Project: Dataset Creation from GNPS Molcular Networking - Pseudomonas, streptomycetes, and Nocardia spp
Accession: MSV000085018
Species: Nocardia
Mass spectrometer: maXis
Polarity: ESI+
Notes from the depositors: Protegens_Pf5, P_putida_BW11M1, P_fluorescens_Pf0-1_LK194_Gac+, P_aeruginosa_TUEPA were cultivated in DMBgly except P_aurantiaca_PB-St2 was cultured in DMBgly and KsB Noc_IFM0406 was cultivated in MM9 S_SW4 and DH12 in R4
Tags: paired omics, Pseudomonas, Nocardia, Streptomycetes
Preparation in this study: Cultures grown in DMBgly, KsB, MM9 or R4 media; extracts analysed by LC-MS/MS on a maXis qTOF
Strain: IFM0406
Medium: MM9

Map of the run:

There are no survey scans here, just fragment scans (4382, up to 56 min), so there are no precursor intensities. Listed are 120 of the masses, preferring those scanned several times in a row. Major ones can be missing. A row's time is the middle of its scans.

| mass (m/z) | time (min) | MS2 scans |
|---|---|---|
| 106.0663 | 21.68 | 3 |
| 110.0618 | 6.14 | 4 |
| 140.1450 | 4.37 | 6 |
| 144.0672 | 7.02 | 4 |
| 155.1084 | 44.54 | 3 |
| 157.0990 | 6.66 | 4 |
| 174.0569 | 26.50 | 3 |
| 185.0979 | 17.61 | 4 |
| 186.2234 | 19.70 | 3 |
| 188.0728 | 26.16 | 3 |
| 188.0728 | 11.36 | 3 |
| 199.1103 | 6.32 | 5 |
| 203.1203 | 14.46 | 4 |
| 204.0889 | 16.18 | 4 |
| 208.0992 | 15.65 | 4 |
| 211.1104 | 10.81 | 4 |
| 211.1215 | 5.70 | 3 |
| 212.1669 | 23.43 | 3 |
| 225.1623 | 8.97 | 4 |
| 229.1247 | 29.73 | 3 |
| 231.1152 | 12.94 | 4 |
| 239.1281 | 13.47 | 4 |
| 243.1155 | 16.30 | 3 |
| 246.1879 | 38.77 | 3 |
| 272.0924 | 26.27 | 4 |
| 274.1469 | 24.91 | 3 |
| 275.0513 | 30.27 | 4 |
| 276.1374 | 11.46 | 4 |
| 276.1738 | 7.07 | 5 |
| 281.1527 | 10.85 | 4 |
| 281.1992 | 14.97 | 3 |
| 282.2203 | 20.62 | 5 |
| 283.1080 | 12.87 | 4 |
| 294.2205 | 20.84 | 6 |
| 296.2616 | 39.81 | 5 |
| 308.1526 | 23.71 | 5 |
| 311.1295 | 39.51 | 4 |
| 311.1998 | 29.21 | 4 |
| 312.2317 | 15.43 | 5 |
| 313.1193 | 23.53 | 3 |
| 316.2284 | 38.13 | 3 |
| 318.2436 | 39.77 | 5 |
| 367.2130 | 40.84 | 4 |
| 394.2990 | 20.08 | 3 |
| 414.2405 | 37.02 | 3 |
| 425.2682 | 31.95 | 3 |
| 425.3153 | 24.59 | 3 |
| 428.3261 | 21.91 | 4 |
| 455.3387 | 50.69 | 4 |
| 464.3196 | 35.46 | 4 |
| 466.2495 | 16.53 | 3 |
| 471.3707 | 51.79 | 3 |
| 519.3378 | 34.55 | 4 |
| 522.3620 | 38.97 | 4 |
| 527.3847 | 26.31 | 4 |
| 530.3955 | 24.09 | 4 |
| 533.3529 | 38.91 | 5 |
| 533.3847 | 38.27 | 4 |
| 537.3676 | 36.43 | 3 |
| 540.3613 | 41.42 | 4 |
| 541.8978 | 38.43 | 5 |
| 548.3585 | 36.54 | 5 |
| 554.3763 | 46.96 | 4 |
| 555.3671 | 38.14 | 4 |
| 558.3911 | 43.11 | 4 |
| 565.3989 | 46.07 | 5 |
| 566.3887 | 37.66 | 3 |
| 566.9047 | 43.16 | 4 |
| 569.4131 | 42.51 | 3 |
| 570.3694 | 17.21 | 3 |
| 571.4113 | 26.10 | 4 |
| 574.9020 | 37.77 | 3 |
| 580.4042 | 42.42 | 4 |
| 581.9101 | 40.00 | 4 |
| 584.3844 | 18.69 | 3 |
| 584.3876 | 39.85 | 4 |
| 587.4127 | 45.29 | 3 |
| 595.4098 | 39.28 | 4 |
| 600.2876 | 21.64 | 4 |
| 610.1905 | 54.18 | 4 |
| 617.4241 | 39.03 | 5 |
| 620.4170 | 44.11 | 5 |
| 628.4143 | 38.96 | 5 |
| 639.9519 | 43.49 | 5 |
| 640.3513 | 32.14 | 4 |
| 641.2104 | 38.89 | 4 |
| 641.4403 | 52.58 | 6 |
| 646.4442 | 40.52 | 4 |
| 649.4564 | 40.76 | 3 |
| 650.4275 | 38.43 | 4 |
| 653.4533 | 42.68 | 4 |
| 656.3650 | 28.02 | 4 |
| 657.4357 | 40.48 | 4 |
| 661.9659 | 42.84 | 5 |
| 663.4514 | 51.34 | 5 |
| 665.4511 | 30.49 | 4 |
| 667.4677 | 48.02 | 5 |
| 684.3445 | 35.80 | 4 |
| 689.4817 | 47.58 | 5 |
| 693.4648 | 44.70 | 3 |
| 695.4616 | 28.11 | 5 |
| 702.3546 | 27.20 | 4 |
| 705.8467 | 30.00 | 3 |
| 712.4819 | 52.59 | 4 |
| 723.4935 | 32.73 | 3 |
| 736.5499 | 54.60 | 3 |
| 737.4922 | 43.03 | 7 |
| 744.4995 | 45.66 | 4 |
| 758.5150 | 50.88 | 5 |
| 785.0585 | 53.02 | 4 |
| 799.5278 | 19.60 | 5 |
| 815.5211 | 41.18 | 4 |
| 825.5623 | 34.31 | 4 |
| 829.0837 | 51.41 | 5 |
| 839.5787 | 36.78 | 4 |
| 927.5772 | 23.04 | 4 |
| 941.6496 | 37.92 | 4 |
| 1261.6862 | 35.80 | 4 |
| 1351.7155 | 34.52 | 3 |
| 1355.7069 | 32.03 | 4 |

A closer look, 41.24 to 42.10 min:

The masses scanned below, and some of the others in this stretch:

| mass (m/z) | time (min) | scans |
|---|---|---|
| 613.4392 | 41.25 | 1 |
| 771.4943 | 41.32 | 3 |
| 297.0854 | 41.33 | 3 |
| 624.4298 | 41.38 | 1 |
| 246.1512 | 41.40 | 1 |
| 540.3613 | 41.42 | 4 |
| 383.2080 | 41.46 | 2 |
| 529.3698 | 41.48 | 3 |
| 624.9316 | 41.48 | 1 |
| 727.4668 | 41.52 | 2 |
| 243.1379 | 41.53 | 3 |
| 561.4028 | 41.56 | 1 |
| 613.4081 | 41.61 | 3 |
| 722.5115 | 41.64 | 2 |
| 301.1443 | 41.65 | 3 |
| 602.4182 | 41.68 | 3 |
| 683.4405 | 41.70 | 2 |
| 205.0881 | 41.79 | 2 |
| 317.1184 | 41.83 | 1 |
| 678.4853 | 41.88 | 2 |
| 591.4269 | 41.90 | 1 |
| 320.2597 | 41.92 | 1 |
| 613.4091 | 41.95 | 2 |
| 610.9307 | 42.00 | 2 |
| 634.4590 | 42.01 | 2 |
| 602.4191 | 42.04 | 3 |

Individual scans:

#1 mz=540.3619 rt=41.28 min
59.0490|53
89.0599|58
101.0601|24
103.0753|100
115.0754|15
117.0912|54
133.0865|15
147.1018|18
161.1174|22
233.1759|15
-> Small ions: 133.0865 C6H13O3+, 89.0599 C4H9O2+, 59.0490 C3H7O+. Possible markers: 133.0865 (polyethylene glycol unit), 89.0599 (polyethylene glycol unit). Ranked ion formulas (unconfirmed): C29H50NO8+ 0.11.

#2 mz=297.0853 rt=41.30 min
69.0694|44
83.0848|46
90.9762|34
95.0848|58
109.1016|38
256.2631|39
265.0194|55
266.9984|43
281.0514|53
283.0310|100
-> Small ions: 83.0848 C6H11+, 69.0694 C5H9+.

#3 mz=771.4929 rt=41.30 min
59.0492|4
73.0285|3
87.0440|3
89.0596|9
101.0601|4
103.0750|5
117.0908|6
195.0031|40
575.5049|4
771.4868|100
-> Small ions: 89.0596 C4H9O2+, 87.0440 C4H7O2+, 73.0285 C3H5O2+, 59.0492 C3H7O+. Possible markers: 89.0596 (polyethylene glycol unit).

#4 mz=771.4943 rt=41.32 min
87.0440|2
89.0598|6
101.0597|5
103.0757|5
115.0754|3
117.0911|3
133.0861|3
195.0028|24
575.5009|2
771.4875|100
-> Small ions: 89.0598 C4H9O2+, 87.0440 C4H7O2+. Possible markers: 89.0598 (polyethylene glycol unit).

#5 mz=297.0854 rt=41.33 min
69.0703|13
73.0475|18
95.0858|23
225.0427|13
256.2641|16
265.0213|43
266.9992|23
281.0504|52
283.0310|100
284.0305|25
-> Small ions: 95.0858 C7H11+, 69.0703 C5H9+.

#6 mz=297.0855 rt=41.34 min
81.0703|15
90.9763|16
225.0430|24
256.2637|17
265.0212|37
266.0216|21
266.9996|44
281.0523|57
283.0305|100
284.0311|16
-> Small ions: 81.0703 C6H9+.

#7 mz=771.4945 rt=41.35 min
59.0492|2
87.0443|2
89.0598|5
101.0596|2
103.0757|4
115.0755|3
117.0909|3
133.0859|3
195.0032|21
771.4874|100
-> Small ions: 89.0598 C4H9O2+, 87.0443 C4H7O2+, 59.0492 C3H7O+. Possible markers: 89.0598 (polyethylene glycol unit).

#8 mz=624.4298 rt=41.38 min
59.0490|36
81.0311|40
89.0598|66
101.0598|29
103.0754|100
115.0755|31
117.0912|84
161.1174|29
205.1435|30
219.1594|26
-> Ranked ion formulas (unconfirmed): C31H63NO9P+ 0.55; C33H58N3O8+ 0.14. Under C31H63NO9P+: peaks explained: 219.1594 C11H23O4+, 205.1435 C10H21O4+, 161.1174 C8H17O3+, 117.0912 C6H13O2+, 115.0755 C6H11O2+, 103.0754 C5H11O2+, 101.0598 C5H9O2+, 59.0490 C3H7O+.

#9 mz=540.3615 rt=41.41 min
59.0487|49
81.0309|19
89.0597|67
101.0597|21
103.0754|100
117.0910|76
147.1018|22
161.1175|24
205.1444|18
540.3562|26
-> Ranked ion formulas (unconfirmed): C26H54NO8S+ 0.59; C29H50NO8+ 0.18. Under C26H54NO8S+: assigned ions: 205.1444 C10H21O4+, 161.1175 C8H17O3+, 147.1018 C7H15O3+, 117.0910 C6H13O2+, 103.0754 C5H11O2+, 101.0597 C5H9O2+, 89.0597 C4H9O2+, 59.0487 C3H7O+.

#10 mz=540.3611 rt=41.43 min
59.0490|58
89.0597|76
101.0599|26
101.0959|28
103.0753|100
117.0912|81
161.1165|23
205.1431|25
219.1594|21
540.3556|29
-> Small ions: 89.0597 C4H9O2+, 59.0490 C3H7O+. Possible markers: 89.0597 (polyethylene glycol unit). Ranked ion formulas (unconfirmed): C26H54NO8S+ 0.13; C29H50NO8+ 0.10.

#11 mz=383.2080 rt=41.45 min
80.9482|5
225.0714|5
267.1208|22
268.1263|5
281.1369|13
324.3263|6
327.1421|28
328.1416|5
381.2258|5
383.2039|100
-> Tentatively Tributyl citrate, CCCCOC(=O)CC(O)(CC(=O)OCCCC)C(=O)OCCCC (C18H32O7, [M+Na]+). Class: Carboxylic acids and derivatives.
Peak assignments: 267.1208 C12H20NaO5+; 327.1421 C14H24NaO7+ (loss of C4H8); 383.2039 C18H32NaO7+ precursor
Possible structures for C18H32O7 [M+Na]+ (probability): Tributyl citrate, CCCCOC(=O)CC(O)(CC(=O)OCCCC)C(=O)OCCCC, p=61%; tributan-2-yl 2-hydroxypropane-1,2,3-tricarboxylate, CCC(C)OC(=O)CC(O)(CC(=O)OC(C)CC)C(=O)OC(C)CC, p=9%; CCCCCCCCOC(=O)CC(O)(CC(=O)OCCCC)C(=O)O, p=5%; none of these, p=25%

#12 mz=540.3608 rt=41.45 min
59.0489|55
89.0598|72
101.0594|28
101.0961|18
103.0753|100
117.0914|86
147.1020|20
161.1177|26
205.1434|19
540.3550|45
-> Small ions: 89.0598 C4H9O2+, 59.0489 C3H7O+. Possible markers: 89.0598 (polyethylene glycol unit). Ranked ion formulas (unconfirmed): C29H50NO8+ 0.10.

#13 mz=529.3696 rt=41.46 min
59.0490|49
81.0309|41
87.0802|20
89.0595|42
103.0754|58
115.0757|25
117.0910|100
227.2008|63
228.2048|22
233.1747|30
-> Small ions: 89.0595 C4H9O2+, 59.0490 C3H7O+. Possible markers: 89.0595 (polyethylene glycol unit).

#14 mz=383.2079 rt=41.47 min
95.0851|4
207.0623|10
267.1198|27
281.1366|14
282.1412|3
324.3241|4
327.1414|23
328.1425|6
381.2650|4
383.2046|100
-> Tentatively Tributyl citrate, CCCCOC(=O)CC(O)(CC(=O)OCCCC)C(=O)OCCCC (C18H32O7, [M+Na]+). Class: Carboxylic acids and derivatives.
Peak assignments: 95.0851 C7H11+; 207.0623 C9H12NaO4+; 267.1198 C12H20NaO5+; 327.1414 C14H24NaO7+ (loss of C4H8); 383.2046 C18H32NaO7+ precursor
Possible structures for C18H32O7 [M+Na]+ (probability): Tributyl citrate, CCCCOC(=O)CC(O)(CC(=O)OCCCC)C(=O)OCCCC, p=61%; tributan-2-yl 2-hydroxypropane-1,2,3-tricarboxylate, CCC(C)OC(=O)CC(O)(CC(=O)OC(C)CC)C(=O)OC(C)CC, p=6%; C#CCOCCOCCOCCOCCOCCC(=O)OC(C)(C)C, p=6%; CCCCCCCCOC(=O)CC(O)(CC(=O)OCCCC)C(=O)O, p=4%; none of these, p=23%

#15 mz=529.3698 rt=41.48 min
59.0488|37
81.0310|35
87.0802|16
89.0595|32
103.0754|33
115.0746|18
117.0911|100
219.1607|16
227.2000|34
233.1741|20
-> Small ions: 89.0595 C4H9O2+, 59.0488 C3H7O+. Possible markers: 89.0595 (polyethylene glycol unit).

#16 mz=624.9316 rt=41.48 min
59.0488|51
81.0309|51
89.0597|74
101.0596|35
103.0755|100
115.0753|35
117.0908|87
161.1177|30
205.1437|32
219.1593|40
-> Small ions: 89.0597 C4H9O2+, 59.0488 C3H7O+. Possible markers: 89.0597 (polyethylene glycol unit).

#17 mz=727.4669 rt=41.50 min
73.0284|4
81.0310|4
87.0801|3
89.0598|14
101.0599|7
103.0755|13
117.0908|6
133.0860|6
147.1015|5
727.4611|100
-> Tentative composition C37H68NaO12+. This ion alone may not settle the call.
Peak assignments: 73.0284 C3H5O2+; 81.0310 C3H6NaO+; 87.0801 C5H11O+; 89.0598 C4H9O2+; 101.0599 C5H9O2+; 103.0755 C5H11O2+; 117.0908 C6H13O2+; 133.0860 C6H13O3+; 147.1015 C7H15O3+; 727.4611 C37H68NaO12+ precursor

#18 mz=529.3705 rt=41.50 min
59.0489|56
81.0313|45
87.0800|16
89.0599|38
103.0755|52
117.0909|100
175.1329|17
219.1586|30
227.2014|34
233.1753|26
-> Small ions: 89.0599 C4H9O2+, 59.0489 C3H7O+. Possible markers: 89.0599 (polyethylene glycol unit).

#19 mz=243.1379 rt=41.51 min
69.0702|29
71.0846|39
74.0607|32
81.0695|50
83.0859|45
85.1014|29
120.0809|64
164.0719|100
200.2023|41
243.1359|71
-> Small ions: 120.0809 C8H10N+, 85.1014 C6H13+, 83.0859 C6H11+, 81.0695 C6H9+, 71.0846 C5H11+, 69.0702 C5H9+. Possible markers: 120.0809 (phenylalanine immonium).

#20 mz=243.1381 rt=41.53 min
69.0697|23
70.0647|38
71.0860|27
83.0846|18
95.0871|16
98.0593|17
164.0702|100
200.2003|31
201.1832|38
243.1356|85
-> Tentative composition C11H19N2O4+. The call may need more than this one scan.
Peak assignments: 69.0697 C5H9+; 70.0647 C4H8N+; 71.0860 C5H11+; 83.0846 C6H11+; 98.0593 C5H8NO+; 164.0702 C9H10NO2+; 243.1356 C11H19N2O4+ precursor

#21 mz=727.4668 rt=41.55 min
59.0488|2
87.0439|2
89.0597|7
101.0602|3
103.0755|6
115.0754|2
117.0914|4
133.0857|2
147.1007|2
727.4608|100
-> Ion C37H68NaO12+, likely [M+Na]+ of C37H68O12; structure open. This ion alone may not settle the call.
Peak assignments: 59.0488 C3H7O+; 87.0439 C4H7O2+; 89.0597 C4H9O2+; 101.0602 C5H9O2+; 103.0755 C5H11O2+; 115.0754 C6H11O2+; 117.0914 C6H13O2+; 133.0857 C6H13O3+; 147.1007 C7H15O3+; 727.4608 C37H68NaO12+ precursor

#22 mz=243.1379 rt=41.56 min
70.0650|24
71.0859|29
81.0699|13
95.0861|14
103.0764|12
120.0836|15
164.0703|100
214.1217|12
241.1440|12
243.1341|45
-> Small ions: 103.0764 C5H11O2+, 95.0861 C7H11+, 81.0699 C6H9+, 71.0859 C5H11+, 70.0650 C4H8N+. Possible markers: 70.0650 (proline immonium).

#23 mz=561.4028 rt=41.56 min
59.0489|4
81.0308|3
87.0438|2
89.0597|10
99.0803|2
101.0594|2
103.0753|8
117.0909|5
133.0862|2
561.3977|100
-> Ion C28H58NaO9+, likely [M+Na]+ of C28H58O9; structure open. Class: Organooxygen compounds.
Peak assignments: 59.0489 C3H7O+; 81.0308 C3H6NaO+; 87.0438 C4H7O2+; 89.0597 C4H9O2+; 99.0803 C6H11O+; 101.0594 C5H9O2+; 103.0753 C5H11O2+; 117.0909 C6H13O2+; 133.0862 C6H13O3+; 561.3977 C28H58NaO9+ precursor

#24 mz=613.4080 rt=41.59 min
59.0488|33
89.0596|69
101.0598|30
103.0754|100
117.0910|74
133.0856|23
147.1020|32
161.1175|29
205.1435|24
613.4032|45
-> Small ions: 89.0596 C4H9O2+, 59.0488 C3H7O+. Possible markers: 89.0596 (polyethylene glycol unit).

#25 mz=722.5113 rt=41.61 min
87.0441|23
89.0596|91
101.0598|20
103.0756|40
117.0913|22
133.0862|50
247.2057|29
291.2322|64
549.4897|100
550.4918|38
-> Ion C37H72NO12+, likely [M+NH4]+ of C37H68O12; structure open. Class: Phenol ethers.
Peak assignments: 87.0441 C4H7O2+; 89.0596 C4H9O2+; 101.0598 C5H9O2+; 103.0756 C5H11O2+; 117.0913 C6H13O2+; 133.0862 C6H13O3+; 247.2057 C17H27O+; 291.2322 C19H31O2+; 549.4897 C35H65O4+
Possible structures for C37H68O12 [M+NH4]+ (probability): CCCCCCCCCc1ccc(OCCOCCOCCOCCOCCOCCOCCOCCOCCOCCOCCO)cc1, p=48%; none of these, p=52%

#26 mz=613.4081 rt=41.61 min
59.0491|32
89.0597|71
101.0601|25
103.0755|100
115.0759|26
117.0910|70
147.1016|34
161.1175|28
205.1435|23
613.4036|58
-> Small ions: 115.0759 C6H11O2+, 89.0597 C4H9O2+, 59.0491 C3H7O+. Possible markers: 89.0597 (polyethylene glycol unit).

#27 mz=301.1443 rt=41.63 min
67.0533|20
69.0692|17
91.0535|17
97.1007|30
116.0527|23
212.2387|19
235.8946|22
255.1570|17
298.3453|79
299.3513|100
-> Ion formula C16H22NaO4+; adduct and structure open. This ion alone may not settle the call.

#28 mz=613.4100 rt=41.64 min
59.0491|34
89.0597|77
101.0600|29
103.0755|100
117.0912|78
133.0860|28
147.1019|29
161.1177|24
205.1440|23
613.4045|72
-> Small ions: 89.0597 C4H9O2+, 59.0491 C3H7O+. Possible markers: 89.0597 (polyethylene glycol unit).

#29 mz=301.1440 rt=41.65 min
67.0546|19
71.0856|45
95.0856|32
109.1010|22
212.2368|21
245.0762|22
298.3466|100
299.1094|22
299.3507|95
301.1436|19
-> Tentative composition C16H22NaO4+.

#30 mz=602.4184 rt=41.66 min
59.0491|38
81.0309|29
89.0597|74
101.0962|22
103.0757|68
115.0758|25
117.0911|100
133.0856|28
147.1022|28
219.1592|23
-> Small ions: 147.1022 C7H15O3+, 89.0597 C4H9O2+, 59.0491 C3H7O+. Possible markers: 89.0597 (polyethylene glycol unit). Ranked ion formulas (unconfirmed): C30H62NNaO7P+ 0.27.

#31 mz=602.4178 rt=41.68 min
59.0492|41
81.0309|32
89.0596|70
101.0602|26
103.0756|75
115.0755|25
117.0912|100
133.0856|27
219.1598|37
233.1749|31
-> Small ions: 89.0596 C4H9O2+, 59.0492 C3H7O+. Possible markers: 89.0596 (polyethylene glycol unit). Ranked ion formulas (unconfirmed): C30H62NNaO7P+ 0.14.

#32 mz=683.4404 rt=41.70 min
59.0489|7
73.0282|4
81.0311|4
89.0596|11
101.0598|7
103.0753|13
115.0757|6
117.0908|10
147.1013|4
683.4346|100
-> Tentative composition C35H64NaO11+. This ion alone may not settle the call.
Peak assignments: 59.0489 C3H7O+; 73.0282 C3H5O2+; 81.0311 C3H6NaO+; 89.0596 C4H9O2+; 101.0598 C5H9O2+; 103.0753 C5H11O2+; 115.0757 C6H11O2+; 117.0908 C6H13O2+; 147.1013 C7H15O3+; 683.4346 C35H64NaO11+ precursor

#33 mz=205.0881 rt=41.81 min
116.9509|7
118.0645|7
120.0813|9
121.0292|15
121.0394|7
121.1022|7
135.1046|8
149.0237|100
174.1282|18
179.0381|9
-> Ion formula C12H13O3+; adduct and structure open.
Peak assignments: 121.0292 C7H5O2+ (loss of C5H8O); 121.1022 C9H13+ (loss of C3O3); 149.0237 C8H5O3+ (loss of C4H8)

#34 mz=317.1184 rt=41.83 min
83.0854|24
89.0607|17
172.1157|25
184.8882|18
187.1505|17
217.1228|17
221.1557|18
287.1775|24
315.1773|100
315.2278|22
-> Small ions: 89.0607 C4H9O2+, 83.0854 C6H11+. Possible markers: 89.0607 (polyethylene glycol unit).

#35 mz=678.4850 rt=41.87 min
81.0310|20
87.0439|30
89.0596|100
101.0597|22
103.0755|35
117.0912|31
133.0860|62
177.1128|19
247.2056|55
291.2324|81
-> Ion C35H68NO11+, likely [M+NH4]+ of C35H64O11; structure open.
Peak assignments: 87.0439 C4H7O2+; 89.0596 C4H9O2+; 101.0597 C5H9O2+; 103.0755 C5H11O2+; 117.0912 C6H13O2+; 133.0860 C6H13O3+; 177.1128 C8H17O4+; 247.2056 C17H27O+; 291.2324 C19H31O2+
Possible structures for C35H64O11 [M+NH4]+ (probability): CCCCCCCCCc1ccc(OCCOCCOCCOCCOCCOCCOCCOCCOCCOCCO)cc1, p=43%; CCCCCCCCCc1ccccc1OCCOCCOCCOCCOCCOCCOCCOCCOCCOCCO, p=9%; CC(C)CCCCCCc1ccc(OCCOCCOCCOCCOCCOCCOCCOCCOCCOCCO)cc1, p=3%; none of these, p=45%

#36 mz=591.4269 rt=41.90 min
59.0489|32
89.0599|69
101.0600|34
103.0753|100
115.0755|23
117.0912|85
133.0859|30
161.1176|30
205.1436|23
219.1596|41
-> Small ions: 89.0599 C4H9O2+, 59.0489 C3H7O+. Possible markers: 89.0599 (polyethylene glycol unit). Ranked ion formulas (unconfirmed): C33H60NaO7+ 0.13; C30H59N2O9+ 0.12.

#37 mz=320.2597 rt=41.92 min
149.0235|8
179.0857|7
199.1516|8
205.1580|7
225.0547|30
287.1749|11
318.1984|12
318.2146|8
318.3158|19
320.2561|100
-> Tentative composition C18H35NNaO2+. This ion alone may not settle the call.

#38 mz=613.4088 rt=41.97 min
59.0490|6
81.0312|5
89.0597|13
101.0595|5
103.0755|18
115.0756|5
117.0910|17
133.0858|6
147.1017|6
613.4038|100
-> Small ions: 89.0597 C4H9O2+, 59.0490 C3H7O+. Possible markers: 89.0597 (polyethylene glycol unit).

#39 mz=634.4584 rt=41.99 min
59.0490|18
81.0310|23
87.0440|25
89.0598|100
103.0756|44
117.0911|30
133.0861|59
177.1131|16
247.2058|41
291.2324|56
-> [M+NH4]+ of C33H60O10, probably Nonoxynol-9, CCCCCCCCCc1ccc(OCCOCCOCCOCCOCCOCCOCCOCCOCCO)cc1.
Peak assignments: 59.0490 C3H7O+; 87.0440 C4H7O2+; 89.0598 C4H9O2+ from *CCOCCO; 103.0756 C5H11O2+; 117.0911 C6H13O2+; 133.0861 C6H13O3+ from *CCOCCOCCO; 177.1131 C8H17O4+ from *CCOCCOCCOCCO; 247.2058 C17H27O+ from *CCOc1ccc(CCCCCCCCC)cc1; 291.2324 C19H31O2+ from *CCOCCOc1ccc(CCCCCCCCC)cc1
Possible structures for C33H60O10 [M+NH4]+ (probability): Nonoxynol-9, CCCCCCCCCc1ccc(OCCOCCOCCOCCOCCOCCOCCOCCOCCO)cc1, p=77%; CCC(C)CCC(CC)c1ccc(OCCOCCOCCOCCOCCOCCOCCOCCOCCO)cc1, p=6%; CCC(C)CC(C)(CC)c1ccc(OCCOCCOCCOCCOCCOCCOCCOCCOCCO)cc1, p=3%; none of these, p=14%

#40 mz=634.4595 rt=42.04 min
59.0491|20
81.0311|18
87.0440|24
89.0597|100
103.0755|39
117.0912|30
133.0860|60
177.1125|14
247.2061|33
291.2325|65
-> [M+NH4]+ of C33H60O10, probably Nonoxynol-9, CCCCCCCCCc1ccc(OCCOCCOCCOCCOCCOCCOCCOCCOCCO)cc1.
Peak assignments: 59.0491 C3H7O+; 87.0440 C4H7O2+; 89.0597 C4H9O2+ from *CCOCCO; 103.0755 C5H11O2+; 117.0912 C6H13O2+; 133.0860 C6H13O3+ from *CCOCCOCCO; 177.1125 C8H17O4+ from *CCOCCOCCOCCO; 247.2061 C17H27O+ from *CCOc1ccc(CCCCCCCCC)cc1; 291.2325 C19H31O2+ from *CCOCCOc1ccc(CCCCCCCCC)cc1
Possible structures for C33H60O10 [M+NH4]+ (probability): Nonoxynol-9, CCCCCCCCCc1ccc(OCCOCCOCCOCCOCCOCCOCCOCCOCCO)cc1, p=77%; CCC(C)CCC(CC)c1ccc(OCCOCCOCCOCCOCCOCCOCCOCCOCCO)cc1, p=6%; CCC(C)CC(C)(CC)c1ccc(OCCOCCOCCOCCOCCOCCOCCOCCOCCO)cc1, p=3%; none of these, p=14%

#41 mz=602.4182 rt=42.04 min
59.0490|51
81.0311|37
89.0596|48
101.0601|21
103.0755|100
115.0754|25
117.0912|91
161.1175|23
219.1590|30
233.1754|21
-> Small ions: 89.0596 C4H9O2+, 59.0490 C3H7O+. Possible markers: 89.0596 (polyethylene glycol unit).

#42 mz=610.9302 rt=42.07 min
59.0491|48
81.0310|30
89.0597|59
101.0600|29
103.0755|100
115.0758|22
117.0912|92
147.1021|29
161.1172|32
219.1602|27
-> Small ions: 147.1021 C7H15O3+, 89.0597 C4H9O2+, 59.0491 C3H7O+. Possible markers: 89.0597 (polyethylene glycol unit).

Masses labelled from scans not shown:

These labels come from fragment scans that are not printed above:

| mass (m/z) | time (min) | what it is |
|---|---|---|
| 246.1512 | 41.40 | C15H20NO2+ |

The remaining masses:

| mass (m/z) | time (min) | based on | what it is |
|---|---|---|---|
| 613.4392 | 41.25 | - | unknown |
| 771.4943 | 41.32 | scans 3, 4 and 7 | unknown |
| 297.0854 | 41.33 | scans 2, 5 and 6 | unknown |
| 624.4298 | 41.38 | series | probably an ethoxylated polymer, in a series 44.026 Da apart in neutral mass |
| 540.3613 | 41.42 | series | probably an ethoxylated polymer, in a series 44.026 Da apart in neutral mass |
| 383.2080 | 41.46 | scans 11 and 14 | tentatively Tributyl citrate, C18H32O7 [M+Na]+, usually a lab contaminant |
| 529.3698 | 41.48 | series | probably an ethoxylated polymer, in a series 44.026 Da apart in neutral mass |
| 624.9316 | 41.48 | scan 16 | unknown |
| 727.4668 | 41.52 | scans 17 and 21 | probably C37H68O12 [M+Na]+ |
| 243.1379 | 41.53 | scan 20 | tentatively C11H19N2O4+ |
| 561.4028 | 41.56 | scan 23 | probably C28H58O9 [M+Na]+ |
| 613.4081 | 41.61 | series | probably an ethoxylated polymer, in a series 44.026 Da apart in neutral mass |
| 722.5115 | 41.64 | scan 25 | probably C37H68O12 [M+NH4]+, in a PEG-type series, so probably a contaminant |
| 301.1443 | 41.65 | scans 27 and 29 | probably C16H22NaO4+ |
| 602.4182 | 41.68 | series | probably an ethoxylated polymer, in a series 44.026 Da apart in neutral mass |
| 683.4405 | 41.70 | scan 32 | tentatively C35H64NaO11+ |
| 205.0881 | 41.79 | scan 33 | C12H13O3+ |
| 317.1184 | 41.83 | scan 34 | unknown |
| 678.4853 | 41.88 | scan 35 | probably C35H64O11 [M+NH4]+, in a PEG-type series, so probably a contaminant |
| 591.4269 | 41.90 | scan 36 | unknown |
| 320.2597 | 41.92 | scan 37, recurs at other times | tentatively C18H35NNaO2+ (perhaps background, or a peak's tail) |
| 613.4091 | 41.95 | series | probably an ethoxylated polymer, in a series 44.026 Da apart in neutral mass |
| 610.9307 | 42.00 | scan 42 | unknown |
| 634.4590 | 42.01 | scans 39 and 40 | likely Nonoxynol-9, C33H60O10 [M+NH4]+, usually a lab contaminant |
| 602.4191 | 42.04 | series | probably an ethoxylated polymer, in a series 44.026 Da apart in neutral mass |